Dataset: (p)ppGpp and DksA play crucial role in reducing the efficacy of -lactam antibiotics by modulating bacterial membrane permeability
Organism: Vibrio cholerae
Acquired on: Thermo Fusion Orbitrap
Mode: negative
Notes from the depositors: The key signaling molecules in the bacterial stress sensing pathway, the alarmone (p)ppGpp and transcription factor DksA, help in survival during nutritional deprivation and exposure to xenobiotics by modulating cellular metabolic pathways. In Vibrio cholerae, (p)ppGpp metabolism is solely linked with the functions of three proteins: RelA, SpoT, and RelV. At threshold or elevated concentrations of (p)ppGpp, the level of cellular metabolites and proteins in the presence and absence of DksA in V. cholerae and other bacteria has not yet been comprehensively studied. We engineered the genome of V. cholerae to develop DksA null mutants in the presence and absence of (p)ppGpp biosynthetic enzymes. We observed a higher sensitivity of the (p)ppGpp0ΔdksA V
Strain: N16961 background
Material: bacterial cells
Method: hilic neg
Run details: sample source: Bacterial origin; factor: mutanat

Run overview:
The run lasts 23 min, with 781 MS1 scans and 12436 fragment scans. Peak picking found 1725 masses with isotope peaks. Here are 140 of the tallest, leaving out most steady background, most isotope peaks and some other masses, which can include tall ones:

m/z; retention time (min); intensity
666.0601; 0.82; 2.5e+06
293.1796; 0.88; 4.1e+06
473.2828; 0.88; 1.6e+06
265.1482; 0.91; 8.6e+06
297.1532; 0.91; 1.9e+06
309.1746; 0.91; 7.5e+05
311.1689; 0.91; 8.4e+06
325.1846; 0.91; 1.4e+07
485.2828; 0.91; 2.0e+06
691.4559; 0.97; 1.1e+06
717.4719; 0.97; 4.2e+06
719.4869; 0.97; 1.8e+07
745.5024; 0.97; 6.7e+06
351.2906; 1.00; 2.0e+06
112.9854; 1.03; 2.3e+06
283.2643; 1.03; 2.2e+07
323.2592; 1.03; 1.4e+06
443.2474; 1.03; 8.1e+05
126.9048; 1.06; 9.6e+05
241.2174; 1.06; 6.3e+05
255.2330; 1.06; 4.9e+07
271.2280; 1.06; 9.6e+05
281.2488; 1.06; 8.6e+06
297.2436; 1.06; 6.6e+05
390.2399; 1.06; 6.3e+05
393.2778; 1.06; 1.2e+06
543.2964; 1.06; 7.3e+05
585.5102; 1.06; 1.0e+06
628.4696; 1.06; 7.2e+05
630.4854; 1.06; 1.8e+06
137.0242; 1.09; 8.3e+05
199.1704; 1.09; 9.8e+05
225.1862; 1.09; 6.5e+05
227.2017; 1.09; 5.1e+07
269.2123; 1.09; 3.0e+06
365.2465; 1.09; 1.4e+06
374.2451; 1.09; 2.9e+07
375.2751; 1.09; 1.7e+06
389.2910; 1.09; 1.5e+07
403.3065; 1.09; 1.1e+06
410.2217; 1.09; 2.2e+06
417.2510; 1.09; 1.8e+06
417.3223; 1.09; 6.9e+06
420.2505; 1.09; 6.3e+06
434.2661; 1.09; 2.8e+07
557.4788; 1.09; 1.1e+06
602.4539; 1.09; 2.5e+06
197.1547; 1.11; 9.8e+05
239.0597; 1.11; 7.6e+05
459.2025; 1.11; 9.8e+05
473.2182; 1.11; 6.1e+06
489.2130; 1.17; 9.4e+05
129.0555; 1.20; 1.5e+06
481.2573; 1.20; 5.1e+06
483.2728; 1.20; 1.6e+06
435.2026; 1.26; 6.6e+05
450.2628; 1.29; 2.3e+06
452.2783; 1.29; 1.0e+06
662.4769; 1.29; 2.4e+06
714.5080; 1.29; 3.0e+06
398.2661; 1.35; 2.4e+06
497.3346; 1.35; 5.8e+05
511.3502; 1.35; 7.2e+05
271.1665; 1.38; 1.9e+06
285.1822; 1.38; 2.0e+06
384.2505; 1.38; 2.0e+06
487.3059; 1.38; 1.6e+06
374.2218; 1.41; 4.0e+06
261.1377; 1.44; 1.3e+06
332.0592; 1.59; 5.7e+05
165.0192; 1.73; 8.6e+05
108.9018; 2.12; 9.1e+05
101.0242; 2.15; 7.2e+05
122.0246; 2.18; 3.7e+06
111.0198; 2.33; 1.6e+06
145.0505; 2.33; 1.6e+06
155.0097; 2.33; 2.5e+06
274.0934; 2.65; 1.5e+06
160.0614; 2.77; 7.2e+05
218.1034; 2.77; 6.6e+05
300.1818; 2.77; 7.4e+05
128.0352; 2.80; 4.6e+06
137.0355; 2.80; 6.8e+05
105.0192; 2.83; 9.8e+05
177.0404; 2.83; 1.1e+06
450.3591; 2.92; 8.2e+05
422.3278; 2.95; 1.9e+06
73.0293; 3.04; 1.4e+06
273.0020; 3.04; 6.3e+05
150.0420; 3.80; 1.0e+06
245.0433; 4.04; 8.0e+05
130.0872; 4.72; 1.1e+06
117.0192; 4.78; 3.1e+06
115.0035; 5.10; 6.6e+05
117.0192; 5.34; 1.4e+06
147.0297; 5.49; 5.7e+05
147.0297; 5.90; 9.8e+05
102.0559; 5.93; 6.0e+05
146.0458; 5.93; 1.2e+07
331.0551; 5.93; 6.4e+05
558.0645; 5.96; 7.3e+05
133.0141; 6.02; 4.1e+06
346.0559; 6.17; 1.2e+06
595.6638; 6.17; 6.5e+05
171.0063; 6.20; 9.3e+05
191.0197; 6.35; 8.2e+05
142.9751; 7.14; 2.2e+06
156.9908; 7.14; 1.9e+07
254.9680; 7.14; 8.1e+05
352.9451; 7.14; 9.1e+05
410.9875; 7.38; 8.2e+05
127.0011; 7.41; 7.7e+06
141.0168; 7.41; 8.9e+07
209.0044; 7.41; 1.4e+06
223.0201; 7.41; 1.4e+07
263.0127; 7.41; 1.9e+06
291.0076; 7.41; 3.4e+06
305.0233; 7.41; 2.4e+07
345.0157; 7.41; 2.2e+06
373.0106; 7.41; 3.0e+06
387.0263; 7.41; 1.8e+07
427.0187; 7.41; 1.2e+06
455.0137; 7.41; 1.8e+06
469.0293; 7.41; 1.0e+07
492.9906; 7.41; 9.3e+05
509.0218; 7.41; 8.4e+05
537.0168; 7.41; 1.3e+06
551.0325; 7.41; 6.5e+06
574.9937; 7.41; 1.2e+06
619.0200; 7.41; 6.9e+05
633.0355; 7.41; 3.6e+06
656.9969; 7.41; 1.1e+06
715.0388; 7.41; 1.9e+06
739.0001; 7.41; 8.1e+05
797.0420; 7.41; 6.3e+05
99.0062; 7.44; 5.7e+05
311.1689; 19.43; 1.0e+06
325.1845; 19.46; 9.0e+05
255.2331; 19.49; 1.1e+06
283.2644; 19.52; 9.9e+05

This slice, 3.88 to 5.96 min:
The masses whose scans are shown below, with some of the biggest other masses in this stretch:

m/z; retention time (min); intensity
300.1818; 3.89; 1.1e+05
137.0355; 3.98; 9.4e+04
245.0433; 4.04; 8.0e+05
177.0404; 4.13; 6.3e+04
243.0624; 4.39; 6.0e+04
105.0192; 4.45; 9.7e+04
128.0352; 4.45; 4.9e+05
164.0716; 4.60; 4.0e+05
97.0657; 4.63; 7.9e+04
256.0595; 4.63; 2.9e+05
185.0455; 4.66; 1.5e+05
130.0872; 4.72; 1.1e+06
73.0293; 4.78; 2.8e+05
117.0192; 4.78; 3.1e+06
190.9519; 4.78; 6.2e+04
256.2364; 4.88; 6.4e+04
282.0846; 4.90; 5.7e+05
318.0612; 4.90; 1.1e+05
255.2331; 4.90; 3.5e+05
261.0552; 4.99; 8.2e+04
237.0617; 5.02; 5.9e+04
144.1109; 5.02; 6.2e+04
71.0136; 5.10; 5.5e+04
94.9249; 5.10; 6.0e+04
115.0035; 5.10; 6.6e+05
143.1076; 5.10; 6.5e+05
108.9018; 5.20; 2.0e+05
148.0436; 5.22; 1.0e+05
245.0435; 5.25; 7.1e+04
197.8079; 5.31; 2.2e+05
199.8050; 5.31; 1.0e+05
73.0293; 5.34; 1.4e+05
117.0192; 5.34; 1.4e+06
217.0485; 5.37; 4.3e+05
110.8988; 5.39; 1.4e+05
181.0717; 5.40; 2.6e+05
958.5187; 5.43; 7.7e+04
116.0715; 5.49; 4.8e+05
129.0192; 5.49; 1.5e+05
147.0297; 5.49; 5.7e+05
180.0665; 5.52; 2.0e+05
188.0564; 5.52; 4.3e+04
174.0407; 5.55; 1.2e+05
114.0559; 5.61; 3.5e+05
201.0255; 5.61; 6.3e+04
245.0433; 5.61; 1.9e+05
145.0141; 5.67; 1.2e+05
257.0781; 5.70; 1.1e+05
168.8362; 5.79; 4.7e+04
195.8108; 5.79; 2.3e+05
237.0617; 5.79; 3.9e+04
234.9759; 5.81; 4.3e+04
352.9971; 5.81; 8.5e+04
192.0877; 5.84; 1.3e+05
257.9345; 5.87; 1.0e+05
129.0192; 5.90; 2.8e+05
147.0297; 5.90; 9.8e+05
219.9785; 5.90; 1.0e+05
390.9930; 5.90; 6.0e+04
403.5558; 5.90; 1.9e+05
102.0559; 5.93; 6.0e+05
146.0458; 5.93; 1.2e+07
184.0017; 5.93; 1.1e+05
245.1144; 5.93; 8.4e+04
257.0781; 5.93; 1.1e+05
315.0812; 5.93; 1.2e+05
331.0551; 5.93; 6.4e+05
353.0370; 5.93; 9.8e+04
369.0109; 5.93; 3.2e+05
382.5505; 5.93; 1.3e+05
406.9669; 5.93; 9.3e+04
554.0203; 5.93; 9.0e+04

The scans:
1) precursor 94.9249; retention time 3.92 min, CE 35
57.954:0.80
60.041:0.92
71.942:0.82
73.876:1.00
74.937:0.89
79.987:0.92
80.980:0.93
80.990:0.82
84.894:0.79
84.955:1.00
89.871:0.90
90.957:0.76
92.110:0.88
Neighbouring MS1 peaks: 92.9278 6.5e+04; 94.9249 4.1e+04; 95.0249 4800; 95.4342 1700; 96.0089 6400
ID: Likely inorganic or metal-containing ion.

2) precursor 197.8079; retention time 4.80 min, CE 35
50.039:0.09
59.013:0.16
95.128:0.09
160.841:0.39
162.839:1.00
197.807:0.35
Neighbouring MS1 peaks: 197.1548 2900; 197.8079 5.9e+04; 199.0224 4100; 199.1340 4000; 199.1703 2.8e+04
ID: Likely inorganic or metal-containing ion.

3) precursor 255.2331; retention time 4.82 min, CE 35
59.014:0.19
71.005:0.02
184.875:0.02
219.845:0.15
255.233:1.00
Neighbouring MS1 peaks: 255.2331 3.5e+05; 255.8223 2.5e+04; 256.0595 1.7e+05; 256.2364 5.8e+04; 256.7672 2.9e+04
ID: Ion C16H31O2-, likely [M-H]- of C16H32O2; structure open.
Chance of each structure for C16H32O2 [M-H]-: Palmitic acid, CCCCCCCCCCCCCCCC(=O)O, p=0.09; 3,7,11-trimethyltridecanoic acid, CCC(C)CCCC(C)CCCC(C)CC(=O)O, p=0.05; Tetradecyl acetate, CCCCCCCCCCCCCCOC(C)=O, p=0.03; other, p=0.83
Peaks: 59.014 C2H3O2-; 255.233 C16H31O2- precursor

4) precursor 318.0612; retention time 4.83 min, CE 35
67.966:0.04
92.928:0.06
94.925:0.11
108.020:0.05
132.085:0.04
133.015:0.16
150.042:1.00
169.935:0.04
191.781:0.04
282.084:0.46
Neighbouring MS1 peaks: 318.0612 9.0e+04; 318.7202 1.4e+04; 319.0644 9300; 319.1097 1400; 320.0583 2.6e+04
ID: [M+Cl]- of C10H13N5O5, probably Guanosine, Nc1nc2c(ncn2C2OC(CO)C(O)C2O)c(=O)[nH]1. Likely class: Purine nucleosides.
Chance of each structure for C10H13N5O5 [M+Cl]-: Guanosine, Nc1nc2c(ncn2C2OC(CO)C(O)C2O)c(=O)[nH]1, p=0.86; other, p=0.14
Peaks: 108.020 C4H2N3O-; 150.042 C5H4N5O-; 282.084 C10H12N5O5- (HCl lost)

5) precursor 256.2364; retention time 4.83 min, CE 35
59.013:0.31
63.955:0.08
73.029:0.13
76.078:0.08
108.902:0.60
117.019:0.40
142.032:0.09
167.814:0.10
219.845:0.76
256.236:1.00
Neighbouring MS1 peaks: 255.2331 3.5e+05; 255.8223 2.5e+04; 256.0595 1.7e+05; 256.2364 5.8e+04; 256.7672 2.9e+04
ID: Ion formula C16H31O2-; adduct and structure open. What was isolated is the M+1 isotope of that ion. The spectrum may be mixed.

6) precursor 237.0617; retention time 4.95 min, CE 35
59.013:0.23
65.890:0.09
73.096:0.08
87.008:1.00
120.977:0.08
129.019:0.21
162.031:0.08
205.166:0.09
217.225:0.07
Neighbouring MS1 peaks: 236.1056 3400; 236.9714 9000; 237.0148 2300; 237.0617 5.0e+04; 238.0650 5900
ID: Ion formula C8H13O8-; adduct and structure open.
Peaks: 59.013 C2H3O2-; 87.008 C3H3O3-; 129.019 C5H5O4-

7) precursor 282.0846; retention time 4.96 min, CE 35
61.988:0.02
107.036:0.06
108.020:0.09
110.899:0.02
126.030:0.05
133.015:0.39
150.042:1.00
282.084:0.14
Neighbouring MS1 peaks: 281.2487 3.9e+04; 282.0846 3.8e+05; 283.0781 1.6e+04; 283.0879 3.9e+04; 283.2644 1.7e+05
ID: Appears at about the same time as scan 4, and together they fit one molecule, C10H13N5O5, as [M+Cl]- there and [M-H]- here. Neutral formula C10H13N5O5 ([M-H]-); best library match Guanosine, SMILES Nc1nc(=O)c2ncn(C3OC(CO)C(O)C3O)c2[nH]1.
Peaks: 107.036 C4H3N4-; 108.020 C4H2N3O-; 126.030 C4H4N3O2-; 150.042 C5H4N5O-; 282.084 C10H12N5O5- precursor

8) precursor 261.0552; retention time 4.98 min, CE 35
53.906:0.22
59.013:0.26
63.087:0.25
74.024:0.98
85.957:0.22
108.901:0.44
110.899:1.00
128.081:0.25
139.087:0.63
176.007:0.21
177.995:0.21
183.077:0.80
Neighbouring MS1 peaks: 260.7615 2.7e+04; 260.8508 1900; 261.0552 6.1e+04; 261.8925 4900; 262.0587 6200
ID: Ion formula C9H13N2O5S-; adduct and structure open. This scan alone may not settle the call.

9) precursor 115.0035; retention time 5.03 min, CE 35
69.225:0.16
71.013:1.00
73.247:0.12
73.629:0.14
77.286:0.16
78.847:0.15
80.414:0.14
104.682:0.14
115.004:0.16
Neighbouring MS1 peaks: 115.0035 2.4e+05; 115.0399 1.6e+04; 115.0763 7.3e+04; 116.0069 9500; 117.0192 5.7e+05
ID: Ion formula C4H3O4-; adduct and structure open. This scan alone may not settle the call.

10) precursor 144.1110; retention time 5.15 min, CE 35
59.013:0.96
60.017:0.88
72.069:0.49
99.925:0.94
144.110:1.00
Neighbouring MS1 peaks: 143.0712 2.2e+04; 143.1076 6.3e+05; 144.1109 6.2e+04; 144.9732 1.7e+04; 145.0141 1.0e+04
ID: Ion formula C8H15O2-; adduct and structure open. What was isolated is the M+1 isotope of that ion.

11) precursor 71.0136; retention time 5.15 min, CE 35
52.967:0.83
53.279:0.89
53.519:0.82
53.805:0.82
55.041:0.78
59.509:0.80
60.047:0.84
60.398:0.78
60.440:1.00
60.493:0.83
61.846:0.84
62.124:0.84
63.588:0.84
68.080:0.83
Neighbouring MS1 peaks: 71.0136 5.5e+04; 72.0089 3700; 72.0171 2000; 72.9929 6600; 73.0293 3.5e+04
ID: Appears at about the same time as scan 9, which has this ion among its fragments, so it may be a piece broken off in the ion source. From this scan alone: Ion formula C3H3O2-; adduct and structure open. Possibly formed in the source. Some main peaks are unassigned, so the spectrum may be mixed.

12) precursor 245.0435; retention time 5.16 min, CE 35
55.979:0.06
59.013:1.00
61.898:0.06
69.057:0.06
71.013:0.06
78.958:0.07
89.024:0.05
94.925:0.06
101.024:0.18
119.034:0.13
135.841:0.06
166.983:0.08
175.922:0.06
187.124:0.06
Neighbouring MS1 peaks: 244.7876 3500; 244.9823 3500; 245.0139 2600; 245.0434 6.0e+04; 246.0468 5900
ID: Tentatively glycero-3-phospho-(1'-glycerol), O=P(O)(OCC(O)CO)OCC(O)CO (C6H15O8P, [M-H]-). This scan alone may not settle the call.
Chance of each structure for C6H15O8P [M-H]-: glycero-3-phospho-(1'-glycerol), O=P(O)(OCC(O)CO)OCC(O)CO, p=0.53; other, p=0.47
Peaks: 59.013 C2H3O2-; 71.013 C3H3O2-; 78.958 O3P-; 89.024 C3H5O3-; 101.024 C4H5O3-; 119.034 C4H7O4-

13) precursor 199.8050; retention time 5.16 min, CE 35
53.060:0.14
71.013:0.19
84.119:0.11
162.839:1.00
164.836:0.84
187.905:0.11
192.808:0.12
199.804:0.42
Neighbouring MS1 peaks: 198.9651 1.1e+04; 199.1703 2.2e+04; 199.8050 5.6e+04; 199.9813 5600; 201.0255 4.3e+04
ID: Likely inorganic or metal-containing ion.

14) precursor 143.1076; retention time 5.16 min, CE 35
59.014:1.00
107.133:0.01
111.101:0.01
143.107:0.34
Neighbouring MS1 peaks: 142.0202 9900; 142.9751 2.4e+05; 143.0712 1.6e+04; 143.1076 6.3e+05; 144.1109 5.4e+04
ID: Ion C8H15O2-, likely [M-H]- of C8H16O2; structure open.
Chance of each structure for C8H16O2 [M-H]-: Hexyl acetate, CCCCCCOC(C)=O, p=0.25; other, p=0.75
Peaks: 59.014 C2H3O2- (C6H12 lost); 143.107 C8H15O2- precursor

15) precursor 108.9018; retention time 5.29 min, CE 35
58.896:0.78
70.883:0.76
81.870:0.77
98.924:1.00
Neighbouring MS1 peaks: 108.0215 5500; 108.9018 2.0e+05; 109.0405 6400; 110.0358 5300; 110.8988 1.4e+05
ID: Likely inorganic or metal-containing ion.

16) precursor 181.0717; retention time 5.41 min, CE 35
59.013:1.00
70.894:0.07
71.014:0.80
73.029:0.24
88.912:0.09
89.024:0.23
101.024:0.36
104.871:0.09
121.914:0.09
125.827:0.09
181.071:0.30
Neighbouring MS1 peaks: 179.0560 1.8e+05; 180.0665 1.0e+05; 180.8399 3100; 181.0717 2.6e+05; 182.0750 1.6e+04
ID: C6H14O6, [M-H]-: Mannitol or an isomer (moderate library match). OCC(O)C(O)C(O)C(O)CO.
Peaks: 59.013 C2H3O2-; 71.014 C3H3O2-; 73.029 C3H5O2-; 89.024 C3H5O3- (C3H8O3 lost); 101.024 C4H5O3-; 181.071 C6H13O6- precursor

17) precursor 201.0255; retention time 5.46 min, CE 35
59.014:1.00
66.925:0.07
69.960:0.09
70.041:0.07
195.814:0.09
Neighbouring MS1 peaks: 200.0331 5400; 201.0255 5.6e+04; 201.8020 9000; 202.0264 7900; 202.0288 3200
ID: Not annotated.

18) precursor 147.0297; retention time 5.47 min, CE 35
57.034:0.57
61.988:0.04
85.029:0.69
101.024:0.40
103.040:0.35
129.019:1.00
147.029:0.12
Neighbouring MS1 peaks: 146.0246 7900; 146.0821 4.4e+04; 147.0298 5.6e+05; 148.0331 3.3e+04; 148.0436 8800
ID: C5H8O5, seen as [M-H]-. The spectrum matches 2-Hydroxyglutaric acid, O=C(O)CCC(O)C(=O)O (MSI level 2). Alternative with the same formula: 3-Hydroxyglutaric acid (O=C(O)CC(O)CC(=O)O).
Peaks: 57.034 C3H5O- (C2H2O4 lost); 85.029 C4H5O2- (CH2O3 lost); 101.024 C4H5O3- (CH2O2 lost); 103.040 C4H7O3- (CO2 lost); 129.019 C5H5O4- (H2O lost); 147.029 C5H7O5- precursor

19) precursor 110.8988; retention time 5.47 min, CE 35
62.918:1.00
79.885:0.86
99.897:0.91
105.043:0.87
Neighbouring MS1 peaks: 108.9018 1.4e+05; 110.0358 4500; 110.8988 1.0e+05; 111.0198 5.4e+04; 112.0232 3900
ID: Likely inorganic or metal-containing ion.

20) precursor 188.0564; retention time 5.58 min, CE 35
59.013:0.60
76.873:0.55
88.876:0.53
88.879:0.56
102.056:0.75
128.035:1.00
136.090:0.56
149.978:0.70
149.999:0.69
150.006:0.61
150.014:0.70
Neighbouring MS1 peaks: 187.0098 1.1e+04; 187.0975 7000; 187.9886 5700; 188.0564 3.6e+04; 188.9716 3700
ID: Ion formula C7H10NO5-; adduct and structure open. Some main peaks are unassigned, so the spectrum may be mixed.

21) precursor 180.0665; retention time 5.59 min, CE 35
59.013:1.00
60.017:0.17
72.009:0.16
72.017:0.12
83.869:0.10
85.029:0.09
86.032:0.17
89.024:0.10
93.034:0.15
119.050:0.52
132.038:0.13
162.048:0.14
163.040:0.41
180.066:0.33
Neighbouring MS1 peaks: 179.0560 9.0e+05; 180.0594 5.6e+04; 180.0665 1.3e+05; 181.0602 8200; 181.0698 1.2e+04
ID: Tentatively Tyrosine, NC(Cc1ccc(O)cc1)C(=O)O (C9H11NO3, [M-H]-).
Chance of each structure for C9H11NO3 [M-H]-: Tyrosine, NC(Cc1ccc(O)cc1)C(=O)O, p=0.61; o-Tyrosine, NC(Cc1ccccc1O)C(=O)O, p=0.07; other, p=0.32
Peaks: 59.013 C2H3O2-; 72.009 C2H2NO2-; 85.029 C4H5O2- (C5H5NO lost); 89.024 C3H5O3- (C6H5N lost); 93.034 C6H5O- (C3H5NO2 lost); 119.050 C8H7O- (CH3NO2 lost); 163.040 C9H7O3- (NH3 lost); 180.066 C9H10NO3- precursor

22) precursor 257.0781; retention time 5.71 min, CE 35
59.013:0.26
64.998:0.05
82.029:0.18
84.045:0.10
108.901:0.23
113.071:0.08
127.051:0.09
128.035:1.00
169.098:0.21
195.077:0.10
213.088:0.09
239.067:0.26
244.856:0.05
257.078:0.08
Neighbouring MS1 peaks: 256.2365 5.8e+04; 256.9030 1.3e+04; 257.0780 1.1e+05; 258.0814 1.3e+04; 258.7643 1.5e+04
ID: Ion formula C10H13N2O6-; adduct and structure open. Likely class: Carboxylic acids and derivatives.
Peaks: 59.013 C2H3O2-; 82.029 C4H4NO-; 84.045 C4H6NO-; 113.071 C5H9N2O-; 127.051 C5H7N2O2-; 128.035 C5H6NO3-; 169.098 C8H13N2O2- (C2O4 lost); 195.077 C9H11N2O3- (CH2O3 lost); 213.088 C9H13N2O4- (CO2 lost); 239.067 C10H11N2O5- (H2O lost); 257.078 C10H13N2O6- precursor

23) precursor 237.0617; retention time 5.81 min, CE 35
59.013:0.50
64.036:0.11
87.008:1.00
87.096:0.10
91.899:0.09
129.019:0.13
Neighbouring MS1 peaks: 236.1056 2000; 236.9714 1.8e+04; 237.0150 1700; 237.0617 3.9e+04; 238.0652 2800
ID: Ion formula C8H13O8-; adduct and structure open.
Chance of each structure for C8H14O8 [M-H]-: 3-Deoxy-manno-oct-2-ulosonic acid, O=C(O)C1(O)CC(O)C(O)C(C(O)CO)O1, p=0.31; O=C(O)C(=O)CC(O)C(O)C(O)C(O)CO, p=0.25; other, p=0.44
Peaks: 59.013 C2H3O2-; 87.008 C3H3O3-; 129.019 C5H5O4-

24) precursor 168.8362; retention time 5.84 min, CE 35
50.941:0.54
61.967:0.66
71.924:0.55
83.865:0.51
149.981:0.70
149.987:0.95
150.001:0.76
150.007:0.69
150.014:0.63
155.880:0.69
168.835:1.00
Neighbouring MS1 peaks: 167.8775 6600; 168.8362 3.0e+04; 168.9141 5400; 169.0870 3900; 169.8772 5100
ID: Likely inorganic or metal-containing ion.

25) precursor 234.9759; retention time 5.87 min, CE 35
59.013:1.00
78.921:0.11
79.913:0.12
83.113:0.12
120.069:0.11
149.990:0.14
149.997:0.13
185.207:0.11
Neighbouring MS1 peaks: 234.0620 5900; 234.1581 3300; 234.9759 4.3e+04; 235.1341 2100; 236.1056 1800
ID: Formula candidates: C6H4ClN2O6-, score 0.23.

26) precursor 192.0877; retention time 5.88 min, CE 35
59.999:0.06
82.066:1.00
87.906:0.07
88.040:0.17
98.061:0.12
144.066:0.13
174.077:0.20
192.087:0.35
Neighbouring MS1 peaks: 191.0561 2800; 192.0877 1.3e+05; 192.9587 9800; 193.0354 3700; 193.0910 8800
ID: Ion formula C7H14NO5-; adduct and structure open.
Peaks: 82.066 C5H8N-; 88.040 C3H6NO2-; 98.061 C5H8NO- (C2H6O4 lost); 144.066 C6H10NO3- (CH4O2 lost); 174.077 C7H12NO4- (H2O lost); 192.087 C7H14NO5- precursor

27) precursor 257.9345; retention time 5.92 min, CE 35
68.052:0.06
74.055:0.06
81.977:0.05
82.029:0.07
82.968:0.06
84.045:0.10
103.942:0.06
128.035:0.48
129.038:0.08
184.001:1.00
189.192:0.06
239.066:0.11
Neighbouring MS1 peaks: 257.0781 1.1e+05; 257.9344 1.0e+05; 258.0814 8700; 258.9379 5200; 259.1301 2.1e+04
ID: Unknown.

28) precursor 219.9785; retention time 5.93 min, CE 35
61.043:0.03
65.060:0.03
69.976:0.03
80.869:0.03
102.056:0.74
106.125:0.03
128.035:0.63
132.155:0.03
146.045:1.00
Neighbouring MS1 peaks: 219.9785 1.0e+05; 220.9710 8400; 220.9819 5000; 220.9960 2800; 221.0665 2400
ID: Tentative composition C3H8ClNO6P-. Another ion of the same compound would help confirm this. Some main peaks are unassigned, so the spectrum may be mixed.

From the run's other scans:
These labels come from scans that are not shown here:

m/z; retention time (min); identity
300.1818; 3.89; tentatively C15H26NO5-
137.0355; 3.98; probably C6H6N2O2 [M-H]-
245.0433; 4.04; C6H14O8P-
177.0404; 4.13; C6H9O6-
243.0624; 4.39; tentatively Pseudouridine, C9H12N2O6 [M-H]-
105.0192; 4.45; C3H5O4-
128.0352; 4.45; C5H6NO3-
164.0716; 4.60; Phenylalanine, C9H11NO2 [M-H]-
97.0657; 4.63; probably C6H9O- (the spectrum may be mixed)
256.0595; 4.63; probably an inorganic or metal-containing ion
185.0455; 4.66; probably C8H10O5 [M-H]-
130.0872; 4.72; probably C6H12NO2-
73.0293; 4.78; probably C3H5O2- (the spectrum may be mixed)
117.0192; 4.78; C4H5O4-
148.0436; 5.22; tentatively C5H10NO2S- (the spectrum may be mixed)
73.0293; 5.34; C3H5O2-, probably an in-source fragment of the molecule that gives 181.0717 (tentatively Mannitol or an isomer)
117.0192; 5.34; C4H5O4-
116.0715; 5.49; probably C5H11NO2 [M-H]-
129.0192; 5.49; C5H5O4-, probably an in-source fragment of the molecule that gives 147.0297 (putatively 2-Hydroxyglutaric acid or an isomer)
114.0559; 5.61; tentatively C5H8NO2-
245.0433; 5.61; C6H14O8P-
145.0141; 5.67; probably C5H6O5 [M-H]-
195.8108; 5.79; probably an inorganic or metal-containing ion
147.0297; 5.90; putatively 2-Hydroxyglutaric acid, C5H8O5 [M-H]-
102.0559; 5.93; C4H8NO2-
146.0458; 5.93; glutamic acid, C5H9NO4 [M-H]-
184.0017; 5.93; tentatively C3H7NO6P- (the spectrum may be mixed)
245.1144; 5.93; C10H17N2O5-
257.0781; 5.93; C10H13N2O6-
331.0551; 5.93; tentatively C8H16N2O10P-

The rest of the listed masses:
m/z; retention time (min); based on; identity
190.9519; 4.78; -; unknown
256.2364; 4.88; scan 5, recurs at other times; perhaps an isotope peak of C16H31O2- (perhaps background, or a peak's tail)
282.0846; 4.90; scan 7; putatively Guanosine, C10H13N5O5 [M-H]-
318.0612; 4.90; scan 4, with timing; probably [M+Cl]- of the molecule that gives 282.0846 (putatively Guanosine)
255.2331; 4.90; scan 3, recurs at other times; probably C16H32O2 [M-H]- (perhaps background, or a peak's tail)
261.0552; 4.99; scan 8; probably C9H13N2O5S-
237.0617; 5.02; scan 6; C8H13O8-
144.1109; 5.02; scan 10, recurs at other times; perhaps an isotope peak of C8H15O2- (perhaps background, or a peak's tail)
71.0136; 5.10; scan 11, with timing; C3H3O2-, probably an in-source fragment of the molecule that gives 115.0035 (C4H3O4-)
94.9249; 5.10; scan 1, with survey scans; probably an isotope peak of 92.9278
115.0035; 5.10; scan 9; probably C4H3O4-
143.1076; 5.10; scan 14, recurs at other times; probably C8H16O2 [M-H]- (perhaps background, or a peak's tail)
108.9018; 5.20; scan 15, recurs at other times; probably an inorganic or metal-containing ion (perhaps background, or a peak's tail)
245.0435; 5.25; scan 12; tentatively glycero-3-phospho-(1'-glycerol), C6H15O8P [M-H]-
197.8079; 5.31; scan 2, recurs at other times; probably an inorganic or metal-containing ion (perhaps background, or a peak's tail)
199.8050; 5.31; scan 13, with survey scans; probably an isotope peak of 197.8079
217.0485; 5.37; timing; probably [M+Cl]- of the molecule that gives 181.0717 (tentatively Mannitol or an isomer)
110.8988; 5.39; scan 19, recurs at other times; probably an inorganic or metal-containing ion (perhaps background, or a peak's tail)
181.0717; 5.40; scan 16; tentatively Mannitol or an isomer, C6H14O6 [M-H]-
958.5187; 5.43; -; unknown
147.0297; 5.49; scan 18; putatively 2-Hydroxyglutaric acid or an isomer, C5H8O5 [M-H]-
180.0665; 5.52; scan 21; tentatively Tyrosine, C9H11NO3 [M-H]-
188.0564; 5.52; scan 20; probably C7H10NO5- (the spectrum may be mixed)
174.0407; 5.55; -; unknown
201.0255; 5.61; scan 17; unknown
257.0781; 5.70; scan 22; C10H13N2O6-
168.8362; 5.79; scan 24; probably an inorganic or metal-containing ion
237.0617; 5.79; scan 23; C8H13O8-
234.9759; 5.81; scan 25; unknown
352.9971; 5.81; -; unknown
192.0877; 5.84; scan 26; C7H14NO5-
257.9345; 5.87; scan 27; unknown
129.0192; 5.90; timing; probably [M-H-H2O]- of the molecule that gives 147.0297 (putatively 2-Hydroxyglutaric acid)
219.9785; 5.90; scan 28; tentatively C3H8ClNO6P- (the spectrum may be mixed)
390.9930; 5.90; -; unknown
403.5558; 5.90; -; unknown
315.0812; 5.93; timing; probably [2M+Na-2H]- of the molecule that gives 146.0458 (glutamic acid)
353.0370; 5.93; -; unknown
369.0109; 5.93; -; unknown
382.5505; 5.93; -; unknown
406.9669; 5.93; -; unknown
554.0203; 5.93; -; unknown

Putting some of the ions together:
- At 4.90 min, 2 masses probably come from one molecule, putatively Guanosine (C10H13N5O5): 282.0846 [M-H]- and 318.0612 [M+Cl]-.
- At 5.40 min, 3 masses probably come from one molecule, tentatively Mannitol or an isomer (C6H14O6): 181.0717 [M-H]-, 217.0485 [M+Cl]- and 73.0293 fragment.
- At 5.49 min, 2 masses probably come from one molecule, putatively 2-Hydroxyglutaric acid or an isomer (C5H8O5): 147.0297 [M-H]- and 129.0192 fragment.
- At 5.90 min, 2 masses probably come from one molecule, putatively 2-Hydroxyglutaric acid (C5H8O5): 147.0297 [M-H]- and 129.0192 [M-H-H2O]-.
- At 5.93 min, 2 masses probably come from one molecule, glutamic acid (C5H9NO4): 146.0458 [M-H]- and 315.0812 [2M+Na-2H]-.